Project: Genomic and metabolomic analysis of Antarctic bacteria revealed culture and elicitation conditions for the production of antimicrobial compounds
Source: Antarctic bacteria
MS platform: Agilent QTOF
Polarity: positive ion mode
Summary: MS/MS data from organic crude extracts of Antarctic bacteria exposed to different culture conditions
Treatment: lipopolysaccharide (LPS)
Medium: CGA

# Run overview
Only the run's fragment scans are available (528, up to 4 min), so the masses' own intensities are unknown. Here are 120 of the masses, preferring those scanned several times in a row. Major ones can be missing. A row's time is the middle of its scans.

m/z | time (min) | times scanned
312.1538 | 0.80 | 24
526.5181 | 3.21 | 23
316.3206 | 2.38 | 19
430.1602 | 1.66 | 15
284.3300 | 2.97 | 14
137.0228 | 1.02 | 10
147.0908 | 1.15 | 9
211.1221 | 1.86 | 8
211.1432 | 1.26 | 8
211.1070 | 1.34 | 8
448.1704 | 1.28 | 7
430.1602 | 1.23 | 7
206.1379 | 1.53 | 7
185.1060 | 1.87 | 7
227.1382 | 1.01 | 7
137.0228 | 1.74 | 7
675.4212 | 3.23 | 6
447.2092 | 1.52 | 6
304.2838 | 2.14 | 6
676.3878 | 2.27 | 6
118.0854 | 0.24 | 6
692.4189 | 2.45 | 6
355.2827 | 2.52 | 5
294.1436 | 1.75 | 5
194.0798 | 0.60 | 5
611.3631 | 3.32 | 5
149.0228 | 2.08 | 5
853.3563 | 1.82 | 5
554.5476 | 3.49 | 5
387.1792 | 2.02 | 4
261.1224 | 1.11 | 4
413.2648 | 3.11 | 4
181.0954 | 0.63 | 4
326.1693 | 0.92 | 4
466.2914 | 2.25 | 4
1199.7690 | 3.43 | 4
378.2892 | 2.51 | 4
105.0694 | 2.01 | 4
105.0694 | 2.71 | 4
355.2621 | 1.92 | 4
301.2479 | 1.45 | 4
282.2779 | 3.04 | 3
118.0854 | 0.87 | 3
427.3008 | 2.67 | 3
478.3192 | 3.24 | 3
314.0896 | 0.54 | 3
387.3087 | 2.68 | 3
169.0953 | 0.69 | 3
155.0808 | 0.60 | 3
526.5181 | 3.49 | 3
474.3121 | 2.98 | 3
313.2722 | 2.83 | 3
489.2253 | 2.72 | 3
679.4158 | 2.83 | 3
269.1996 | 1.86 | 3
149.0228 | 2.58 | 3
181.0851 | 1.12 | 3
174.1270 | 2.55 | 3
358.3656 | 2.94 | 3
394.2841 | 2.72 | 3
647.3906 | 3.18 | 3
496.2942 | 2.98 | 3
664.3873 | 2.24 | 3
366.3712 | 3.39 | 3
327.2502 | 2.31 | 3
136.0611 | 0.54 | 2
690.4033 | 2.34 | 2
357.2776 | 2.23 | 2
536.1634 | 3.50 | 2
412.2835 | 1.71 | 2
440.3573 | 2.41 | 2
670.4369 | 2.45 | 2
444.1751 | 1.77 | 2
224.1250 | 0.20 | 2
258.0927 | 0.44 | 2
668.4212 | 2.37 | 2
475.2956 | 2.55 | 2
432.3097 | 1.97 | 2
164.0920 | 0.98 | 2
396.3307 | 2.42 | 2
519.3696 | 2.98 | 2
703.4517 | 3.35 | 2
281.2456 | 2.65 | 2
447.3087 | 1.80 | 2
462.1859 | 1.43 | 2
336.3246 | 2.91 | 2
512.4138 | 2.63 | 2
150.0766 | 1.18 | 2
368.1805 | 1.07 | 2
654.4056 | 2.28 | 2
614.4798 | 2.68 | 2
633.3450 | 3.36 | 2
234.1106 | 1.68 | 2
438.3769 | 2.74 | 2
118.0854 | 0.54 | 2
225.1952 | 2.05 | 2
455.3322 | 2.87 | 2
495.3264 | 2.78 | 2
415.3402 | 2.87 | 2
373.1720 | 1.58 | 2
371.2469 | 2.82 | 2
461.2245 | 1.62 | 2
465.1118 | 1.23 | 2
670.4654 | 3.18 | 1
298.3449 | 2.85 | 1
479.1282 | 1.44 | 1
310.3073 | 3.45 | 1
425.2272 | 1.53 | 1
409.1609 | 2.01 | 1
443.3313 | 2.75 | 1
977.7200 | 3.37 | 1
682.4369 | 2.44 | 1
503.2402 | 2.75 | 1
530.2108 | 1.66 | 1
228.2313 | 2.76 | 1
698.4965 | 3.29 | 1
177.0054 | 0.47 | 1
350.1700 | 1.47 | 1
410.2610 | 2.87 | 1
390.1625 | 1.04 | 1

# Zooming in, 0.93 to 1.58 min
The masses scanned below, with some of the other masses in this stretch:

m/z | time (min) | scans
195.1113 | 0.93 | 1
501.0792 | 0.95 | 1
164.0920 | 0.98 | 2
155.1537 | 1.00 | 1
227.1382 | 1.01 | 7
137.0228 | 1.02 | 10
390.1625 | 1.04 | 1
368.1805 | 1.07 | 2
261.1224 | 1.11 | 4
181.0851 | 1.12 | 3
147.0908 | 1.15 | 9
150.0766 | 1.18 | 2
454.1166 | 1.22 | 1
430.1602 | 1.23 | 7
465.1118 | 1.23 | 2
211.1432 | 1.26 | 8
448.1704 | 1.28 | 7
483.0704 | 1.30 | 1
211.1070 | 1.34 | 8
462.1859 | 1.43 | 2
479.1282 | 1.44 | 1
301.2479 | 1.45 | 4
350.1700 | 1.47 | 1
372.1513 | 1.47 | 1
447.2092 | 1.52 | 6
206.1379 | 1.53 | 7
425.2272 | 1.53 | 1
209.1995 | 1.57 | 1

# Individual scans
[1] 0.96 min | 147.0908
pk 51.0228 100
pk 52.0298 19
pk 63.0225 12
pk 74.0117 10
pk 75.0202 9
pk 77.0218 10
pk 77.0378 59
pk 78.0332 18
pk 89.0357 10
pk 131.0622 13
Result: [M+H]+ of C9H10N2; best candidate, uncertain: Dimethylbenzimidazole, Cc1cc2nc[nH]c2cc1C.
Ranked candidates for C9H10N2 [M+H]+:
  0.51 Dimethylbenzimidazole, Cc1cc2nc[nH]c2cc1C
  0.06 1,3-Dimethylpyrrolo[1,2-a]pyrazine, Cc1cn2cccc2c(C)n1
  0.05 3,4-Dimethylpyrrolo[1,2-a]pyrazine, Cc1ncc2cccn2c1C
  0.38 something else
Peak formulas, by exact mass:
  51.0228 = C4H3+ loss of C5H8N2
  63.0225 = C5H3+ loss of C4H8N2
  77.0378 = C6H5+ loss of C3H6N2
  78.0332 = C5H4N+ loss of C4H7N

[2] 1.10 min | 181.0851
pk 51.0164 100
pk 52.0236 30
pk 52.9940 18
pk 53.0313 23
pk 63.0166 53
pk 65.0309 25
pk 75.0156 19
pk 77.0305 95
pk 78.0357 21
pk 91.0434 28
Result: Ion formula probably C10H13O3+. Some main peaks are unassigned, so the spectrum may be mixed.

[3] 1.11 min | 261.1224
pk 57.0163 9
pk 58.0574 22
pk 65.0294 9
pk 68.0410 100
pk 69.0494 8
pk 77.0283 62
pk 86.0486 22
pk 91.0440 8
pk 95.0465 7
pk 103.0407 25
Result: The ion is C14H17N2O3+. A better scan would help confirm this. Some main peaks are unassigned, so the spectrum may be mixed.

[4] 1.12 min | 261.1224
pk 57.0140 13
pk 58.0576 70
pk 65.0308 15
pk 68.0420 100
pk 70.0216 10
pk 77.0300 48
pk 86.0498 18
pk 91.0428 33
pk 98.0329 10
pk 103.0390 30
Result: The ion is C14H17N2O3+. A better scan would help confirm this. Some main peaks are unassigned, so the spectrum may be mixed.

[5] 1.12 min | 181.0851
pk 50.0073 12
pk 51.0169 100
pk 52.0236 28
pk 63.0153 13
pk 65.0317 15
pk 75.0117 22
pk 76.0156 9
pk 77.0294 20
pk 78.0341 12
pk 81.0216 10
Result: Ion formula probably C10H13O3+. Some main peaks are unassigned, so the spectrum may be mixed.

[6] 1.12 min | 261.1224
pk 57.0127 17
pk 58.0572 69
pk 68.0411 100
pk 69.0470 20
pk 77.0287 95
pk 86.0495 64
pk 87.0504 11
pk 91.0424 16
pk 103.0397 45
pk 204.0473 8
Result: Ion formula probably C14H17N2O3+. A better scan would help confirm this. Some main peaks are unassigned, so the spectrum may be mixed.

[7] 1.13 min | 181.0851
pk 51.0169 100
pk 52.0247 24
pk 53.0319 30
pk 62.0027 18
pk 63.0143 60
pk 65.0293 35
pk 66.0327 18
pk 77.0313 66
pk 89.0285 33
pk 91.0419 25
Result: Ion formula probably C10H13O3+. Some main peaks are unassigned, so the spectrum may be mixed.

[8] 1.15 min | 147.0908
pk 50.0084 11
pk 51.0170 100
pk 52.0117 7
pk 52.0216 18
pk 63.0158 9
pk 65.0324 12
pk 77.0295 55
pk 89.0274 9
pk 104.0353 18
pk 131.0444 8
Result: Ion formula probably C9H11N2+. Some main peaks are unassigned, so the spectrum may be mixed.

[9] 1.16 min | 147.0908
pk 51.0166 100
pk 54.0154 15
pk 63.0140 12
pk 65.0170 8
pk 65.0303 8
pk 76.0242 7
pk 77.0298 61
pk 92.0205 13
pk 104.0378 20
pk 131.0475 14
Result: Ion formula probably C9H11N2+. Some main peaks are unassigned, so the spectrum may be mixed.

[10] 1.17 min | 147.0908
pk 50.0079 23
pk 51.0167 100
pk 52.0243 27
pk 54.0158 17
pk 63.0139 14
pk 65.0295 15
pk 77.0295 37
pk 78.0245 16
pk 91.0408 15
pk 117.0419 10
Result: Ion formula probably C9H11N2+. Some main peaks are unassigned, so the spectrum may be mixed.

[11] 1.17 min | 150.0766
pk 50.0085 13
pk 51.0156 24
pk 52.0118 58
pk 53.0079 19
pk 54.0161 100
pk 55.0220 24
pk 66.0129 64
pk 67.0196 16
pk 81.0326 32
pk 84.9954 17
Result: Ion formula probably C6H8N5+. A better scan would help confirm this. Some main peaks are unassigned, so the spectrum may be mixed.

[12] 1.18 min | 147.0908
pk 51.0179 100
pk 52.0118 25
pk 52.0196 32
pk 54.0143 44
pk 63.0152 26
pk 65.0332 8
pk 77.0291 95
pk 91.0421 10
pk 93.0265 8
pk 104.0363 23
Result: Ion formula probably C9H11N2+. Some main peaks are unassigned, so the spectrum may be mixed.

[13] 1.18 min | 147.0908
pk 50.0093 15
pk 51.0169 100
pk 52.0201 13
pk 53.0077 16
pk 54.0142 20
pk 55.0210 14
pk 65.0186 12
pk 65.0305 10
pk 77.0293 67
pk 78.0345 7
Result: Ion formula probably C9H11N2+. Some main peaks are unassigned, so the spectrum may be mixed.

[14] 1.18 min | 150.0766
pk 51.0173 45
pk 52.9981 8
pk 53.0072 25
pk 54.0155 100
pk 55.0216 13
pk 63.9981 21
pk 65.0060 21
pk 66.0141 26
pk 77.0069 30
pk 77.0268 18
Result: Ion formula probably C6H8N5+. A better scan would help confirm this. Some main peaks are unassigned, so the spectrum may be mixed.

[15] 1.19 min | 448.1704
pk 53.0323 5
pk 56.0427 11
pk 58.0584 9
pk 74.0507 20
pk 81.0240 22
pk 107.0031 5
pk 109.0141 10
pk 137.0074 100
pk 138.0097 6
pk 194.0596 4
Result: Formula candidates: C19H31NO9P+ 0.13.

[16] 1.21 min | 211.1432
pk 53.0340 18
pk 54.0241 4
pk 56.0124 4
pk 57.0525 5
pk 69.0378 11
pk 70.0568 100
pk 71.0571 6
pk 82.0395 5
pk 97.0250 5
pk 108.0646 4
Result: Ion formula probably C11H19N2O2+. A better scan would help confirm this. Some main peaks are unassigned, so the spectrum may be mixed.

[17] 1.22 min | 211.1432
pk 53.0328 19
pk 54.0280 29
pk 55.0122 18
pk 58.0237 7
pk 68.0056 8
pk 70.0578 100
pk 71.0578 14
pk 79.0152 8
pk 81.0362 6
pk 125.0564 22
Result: The ion is C11H19N2O2+. A better scan would help confirm this. Some main peaks are unassigned, so the spectrum may be mixed.

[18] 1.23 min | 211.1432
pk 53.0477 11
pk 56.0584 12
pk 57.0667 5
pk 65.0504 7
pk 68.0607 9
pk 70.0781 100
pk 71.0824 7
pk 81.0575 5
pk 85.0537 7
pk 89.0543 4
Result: Likely formula C11H18N2O2 ([M+H]+, ion C11H19N2O2+).
Ranked candidates for C11H18N2O2 [M+H]+:
  0.12 Cyclo(proline-leucine), CC(C)CC1NC(=O)C2CCCN2C1=O
  0.88 something else

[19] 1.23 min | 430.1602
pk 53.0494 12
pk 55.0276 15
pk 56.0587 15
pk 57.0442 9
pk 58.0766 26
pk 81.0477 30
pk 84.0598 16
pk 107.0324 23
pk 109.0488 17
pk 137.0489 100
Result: Fragments with one fitting formula: 57.0442 C2H5N2+, 55.0276 C2H3N2+.

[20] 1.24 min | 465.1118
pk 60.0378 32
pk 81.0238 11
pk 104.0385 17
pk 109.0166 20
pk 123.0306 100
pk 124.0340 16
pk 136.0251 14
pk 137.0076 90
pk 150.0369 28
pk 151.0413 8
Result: Ion formula probably C20H21N2O11+. A better scan would help confirm this.
Peak formulas, by exact mass:
  136.0251 = C3H6NO5+
  137.0076 = C3H5O6+

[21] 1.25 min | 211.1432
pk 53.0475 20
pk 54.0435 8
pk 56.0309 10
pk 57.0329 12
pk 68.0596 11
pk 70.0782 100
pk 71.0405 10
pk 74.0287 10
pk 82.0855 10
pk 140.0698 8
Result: Likely formula C11H18N2O2 ([M+H]+, ion C11H19N2O2+). A better scan would help confirm this.
Peak formulas, by exact mass:
  57.0329 = C3H5O+ loss of C8H14N2O
  140.0698 = C7H10NO2+ loss of C4H9N

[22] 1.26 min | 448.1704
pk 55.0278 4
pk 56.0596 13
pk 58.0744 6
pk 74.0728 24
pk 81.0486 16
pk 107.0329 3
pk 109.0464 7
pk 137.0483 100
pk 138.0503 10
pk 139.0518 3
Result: Formula candidates: C21H26N3O8+ 0.15.

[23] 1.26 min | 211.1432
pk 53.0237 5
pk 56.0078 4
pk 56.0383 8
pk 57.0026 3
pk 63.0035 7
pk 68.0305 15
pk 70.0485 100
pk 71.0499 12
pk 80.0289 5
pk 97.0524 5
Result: Ion formula probably C11H19N2O2+. Some main peaks are unassigned, so the spectrum may be mixed.

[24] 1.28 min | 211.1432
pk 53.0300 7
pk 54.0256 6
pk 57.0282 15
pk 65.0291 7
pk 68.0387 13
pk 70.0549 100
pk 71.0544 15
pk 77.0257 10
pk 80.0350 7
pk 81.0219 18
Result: Ion formula probably C11H19N2O2+. A better scan would help confirm this. Some main peaks are unassigned, so the spectrum may be mixed.

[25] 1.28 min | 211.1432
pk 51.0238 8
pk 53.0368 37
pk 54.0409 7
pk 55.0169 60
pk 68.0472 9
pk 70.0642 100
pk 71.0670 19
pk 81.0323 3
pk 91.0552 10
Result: Tentatively Cyclo(proline-leucine), CC(C)CC1NC(=O)C2CCCN2C1=O or a related isomer (C11H18N2O2, [M+H]+). Class: Carboxylic acids and derivatives.
Peak formulas, by exact mass:
  51.0238 = C4H3+ loss of C7H16N2O2
  53.0368 = C4H5+ loss of C7H14N2O2
  55.0169 = C3H3O+ loss of C8H16N2O
  70.0642 = C4H8N+ loss of C7H11NO2
  91.0552 = C7H7+ loss of C4H12N2O2

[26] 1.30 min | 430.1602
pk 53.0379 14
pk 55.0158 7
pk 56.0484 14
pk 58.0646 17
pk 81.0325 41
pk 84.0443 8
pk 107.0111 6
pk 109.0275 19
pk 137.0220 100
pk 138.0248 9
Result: Fragments with one fitting formula: 84.0443 C4H6NO+, 58.0646 C3H8N+, 56.0484 C3H6N+. Formula candidates: C21H24N3O7+ 0.29; C22H28N3O2S2+ 0.13.

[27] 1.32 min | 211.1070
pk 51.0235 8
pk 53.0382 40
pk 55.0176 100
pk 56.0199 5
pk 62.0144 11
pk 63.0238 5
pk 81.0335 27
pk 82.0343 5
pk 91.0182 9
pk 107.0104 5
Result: Fragments with one fitting formula: 55.0176 C3H3O+, 51.0235 C4H3+.

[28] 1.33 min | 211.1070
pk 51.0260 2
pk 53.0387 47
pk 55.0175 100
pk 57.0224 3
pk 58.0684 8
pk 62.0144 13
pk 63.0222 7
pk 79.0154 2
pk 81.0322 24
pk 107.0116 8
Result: Fragments with one fitting formula: 55.0175 C3H3O+, 53.0387 C4H5+.

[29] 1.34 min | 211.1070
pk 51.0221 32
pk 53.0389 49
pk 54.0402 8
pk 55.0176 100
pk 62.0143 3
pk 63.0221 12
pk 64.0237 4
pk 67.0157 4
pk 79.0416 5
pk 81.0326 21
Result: Fragments with one fitting formula: 55.0176 C3H3O+, 53.0389 C4H5+.

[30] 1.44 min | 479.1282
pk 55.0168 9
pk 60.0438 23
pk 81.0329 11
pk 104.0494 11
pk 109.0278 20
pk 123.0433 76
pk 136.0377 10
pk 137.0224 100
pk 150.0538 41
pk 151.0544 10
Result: Ion formula probably C21H23N2O11+.
Peak formulas, by exact mass:
  55.0168 = C3H3O+
  60.0438 = C2H6NO+
  81.0329 = C5H5O+
  104.0494 = C7H6N+
  109.0278 = C6H5O2+
  123.0433 = C7H7O2+
  136.0377 = C7H6NO2+
  137.0224 = C7H5O3+
  150.0538 = C8H8NO2+

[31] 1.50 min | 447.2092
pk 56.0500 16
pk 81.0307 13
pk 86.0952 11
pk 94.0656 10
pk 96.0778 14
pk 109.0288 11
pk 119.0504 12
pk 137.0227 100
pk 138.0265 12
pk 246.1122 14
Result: Fragments with one fitting formula: 94.0656 C6H8N+, 86.0952 C5H12N+, 56.0500 C3H6N+.

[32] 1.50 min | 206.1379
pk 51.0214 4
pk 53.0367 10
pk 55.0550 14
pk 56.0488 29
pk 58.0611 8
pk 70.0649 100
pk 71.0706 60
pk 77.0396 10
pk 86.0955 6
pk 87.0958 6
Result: Fragments with one fitting formula: 86.0955 C5H12N+, 70.0649 C4H8N+, 56.0488 C3H6N+, 55.0550 C4H7+. Commonly read as 70.0649 (proline immonium), though other structures fit.

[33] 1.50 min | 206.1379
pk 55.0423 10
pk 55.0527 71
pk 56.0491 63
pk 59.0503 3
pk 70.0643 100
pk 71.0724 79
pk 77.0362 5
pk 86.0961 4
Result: Ion formula probably C9H20NO4+.
Peak formulas, by exact mass:
  55.0527 = C4H7+ loss of C5H13NO4
  56.0491 = C3H6N+ loss of C6H14O4
  70.0643 = C4H8N+ loss of C5H12O4

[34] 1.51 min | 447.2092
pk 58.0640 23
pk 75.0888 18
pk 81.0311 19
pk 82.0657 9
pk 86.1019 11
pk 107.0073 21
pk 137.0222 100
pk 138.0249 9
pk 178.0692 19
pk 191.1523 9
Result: Fragments with one fitting formula: 82.0657 C5H8N+, 58.0640 C3H8N+.

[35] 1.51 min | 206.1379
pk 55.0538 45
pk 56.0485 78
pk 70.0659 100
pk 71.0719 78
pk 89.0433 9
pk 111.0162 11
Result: Ion formula probably C9H20NO4+.
Peak formulas, by exact mass:
  55.0538 = C4H7+ loss of C5H13NO4
  56.0485 = C3H6N+ loss of C6H14O4
  70.0659 = C4H8N+ loss of C5H12O4

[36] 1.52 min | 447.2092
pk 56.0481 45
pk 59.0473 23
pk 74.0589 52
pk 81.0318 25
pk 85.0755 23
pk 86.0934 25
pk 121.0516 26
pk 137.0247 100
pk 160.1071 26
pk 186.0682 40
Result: Fragments with one fitting formula: 85.0755 C4H9N2+, 74.0589 C3H8NO+, 59.0473 C3H7O+, 56.0481 C3H6N+.

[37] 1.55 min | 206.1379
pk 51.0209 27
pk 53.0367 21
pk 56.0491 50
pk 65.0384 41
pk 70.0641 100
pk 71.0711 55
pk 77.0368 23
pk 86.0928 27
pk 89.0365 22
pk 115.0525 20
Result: Fragments with one fitting formula: 70.0641 C4H8N+, 56.0491 C3H6N+. Commonly read as 70.0641 (proline immonium), though other structures fit. Formula candidates: C9H20NO4+ 0.31.

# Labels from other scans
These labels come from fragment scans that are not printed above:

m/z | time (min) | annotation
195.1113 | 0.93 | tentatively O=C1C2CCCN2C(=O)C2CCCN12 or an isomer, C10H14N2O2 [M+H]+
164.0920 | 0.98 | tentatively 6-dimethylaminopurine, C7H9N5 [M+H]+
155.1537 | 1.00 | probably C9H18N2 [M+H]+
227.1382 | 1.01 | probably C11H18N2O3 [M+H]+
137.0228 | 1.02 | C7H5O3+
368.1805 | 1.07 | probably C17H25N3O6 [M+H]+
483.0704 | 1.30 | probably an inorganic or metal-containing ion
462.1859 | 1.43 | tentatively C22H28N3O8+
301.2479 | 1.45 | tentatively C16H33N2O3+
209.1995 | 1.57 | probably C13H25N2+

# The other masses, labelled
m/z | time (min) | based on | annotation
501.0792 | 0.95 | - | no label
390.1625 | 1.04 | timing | probably [M+Na]+ of the molecule that gives 368.1805 (C17H25N3O6)
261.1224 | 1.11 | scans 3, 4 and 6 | probably C14H17N2O3+ (the spectrum may be mixed)
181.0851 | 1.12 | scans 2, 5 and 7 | tentatively C10H13O3+ (the spectrum may be mixed)
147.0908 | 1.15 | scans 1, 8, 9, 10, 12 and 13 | tentatively Dimethylbenzimidazole, C9H10N2 [M+H]+
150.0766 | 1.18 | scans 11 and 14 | tentatively C6H8N5+ (the spectrum may be mixed)
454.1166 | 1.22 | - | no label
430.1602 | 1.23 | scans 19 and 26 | no label
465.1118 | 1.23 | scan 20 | tentatively C20H21N2O11+
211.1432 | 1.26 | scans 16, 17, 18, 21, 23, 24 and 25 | tentatively Cyclo(proline-leucine) or an isomer, C11H18N2O2 [M+H]+
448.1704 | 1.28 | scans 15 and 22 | no label
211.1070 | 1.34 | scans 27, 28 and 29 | no label
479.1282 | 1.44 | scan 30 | tentatively C21H23N2O11+
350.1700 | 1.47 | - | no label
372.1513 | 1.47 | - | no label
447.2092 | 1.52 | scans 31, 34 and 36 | no label
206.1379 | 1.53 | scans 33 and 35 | tentatively C9H20NO4+
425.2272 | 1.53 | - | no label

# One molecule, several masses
- At 1.07 min, 2 masses probably come from one molecule, C17H25N3O6: 368.1805 [M+H]+ and 390.1625 [M+Na]+.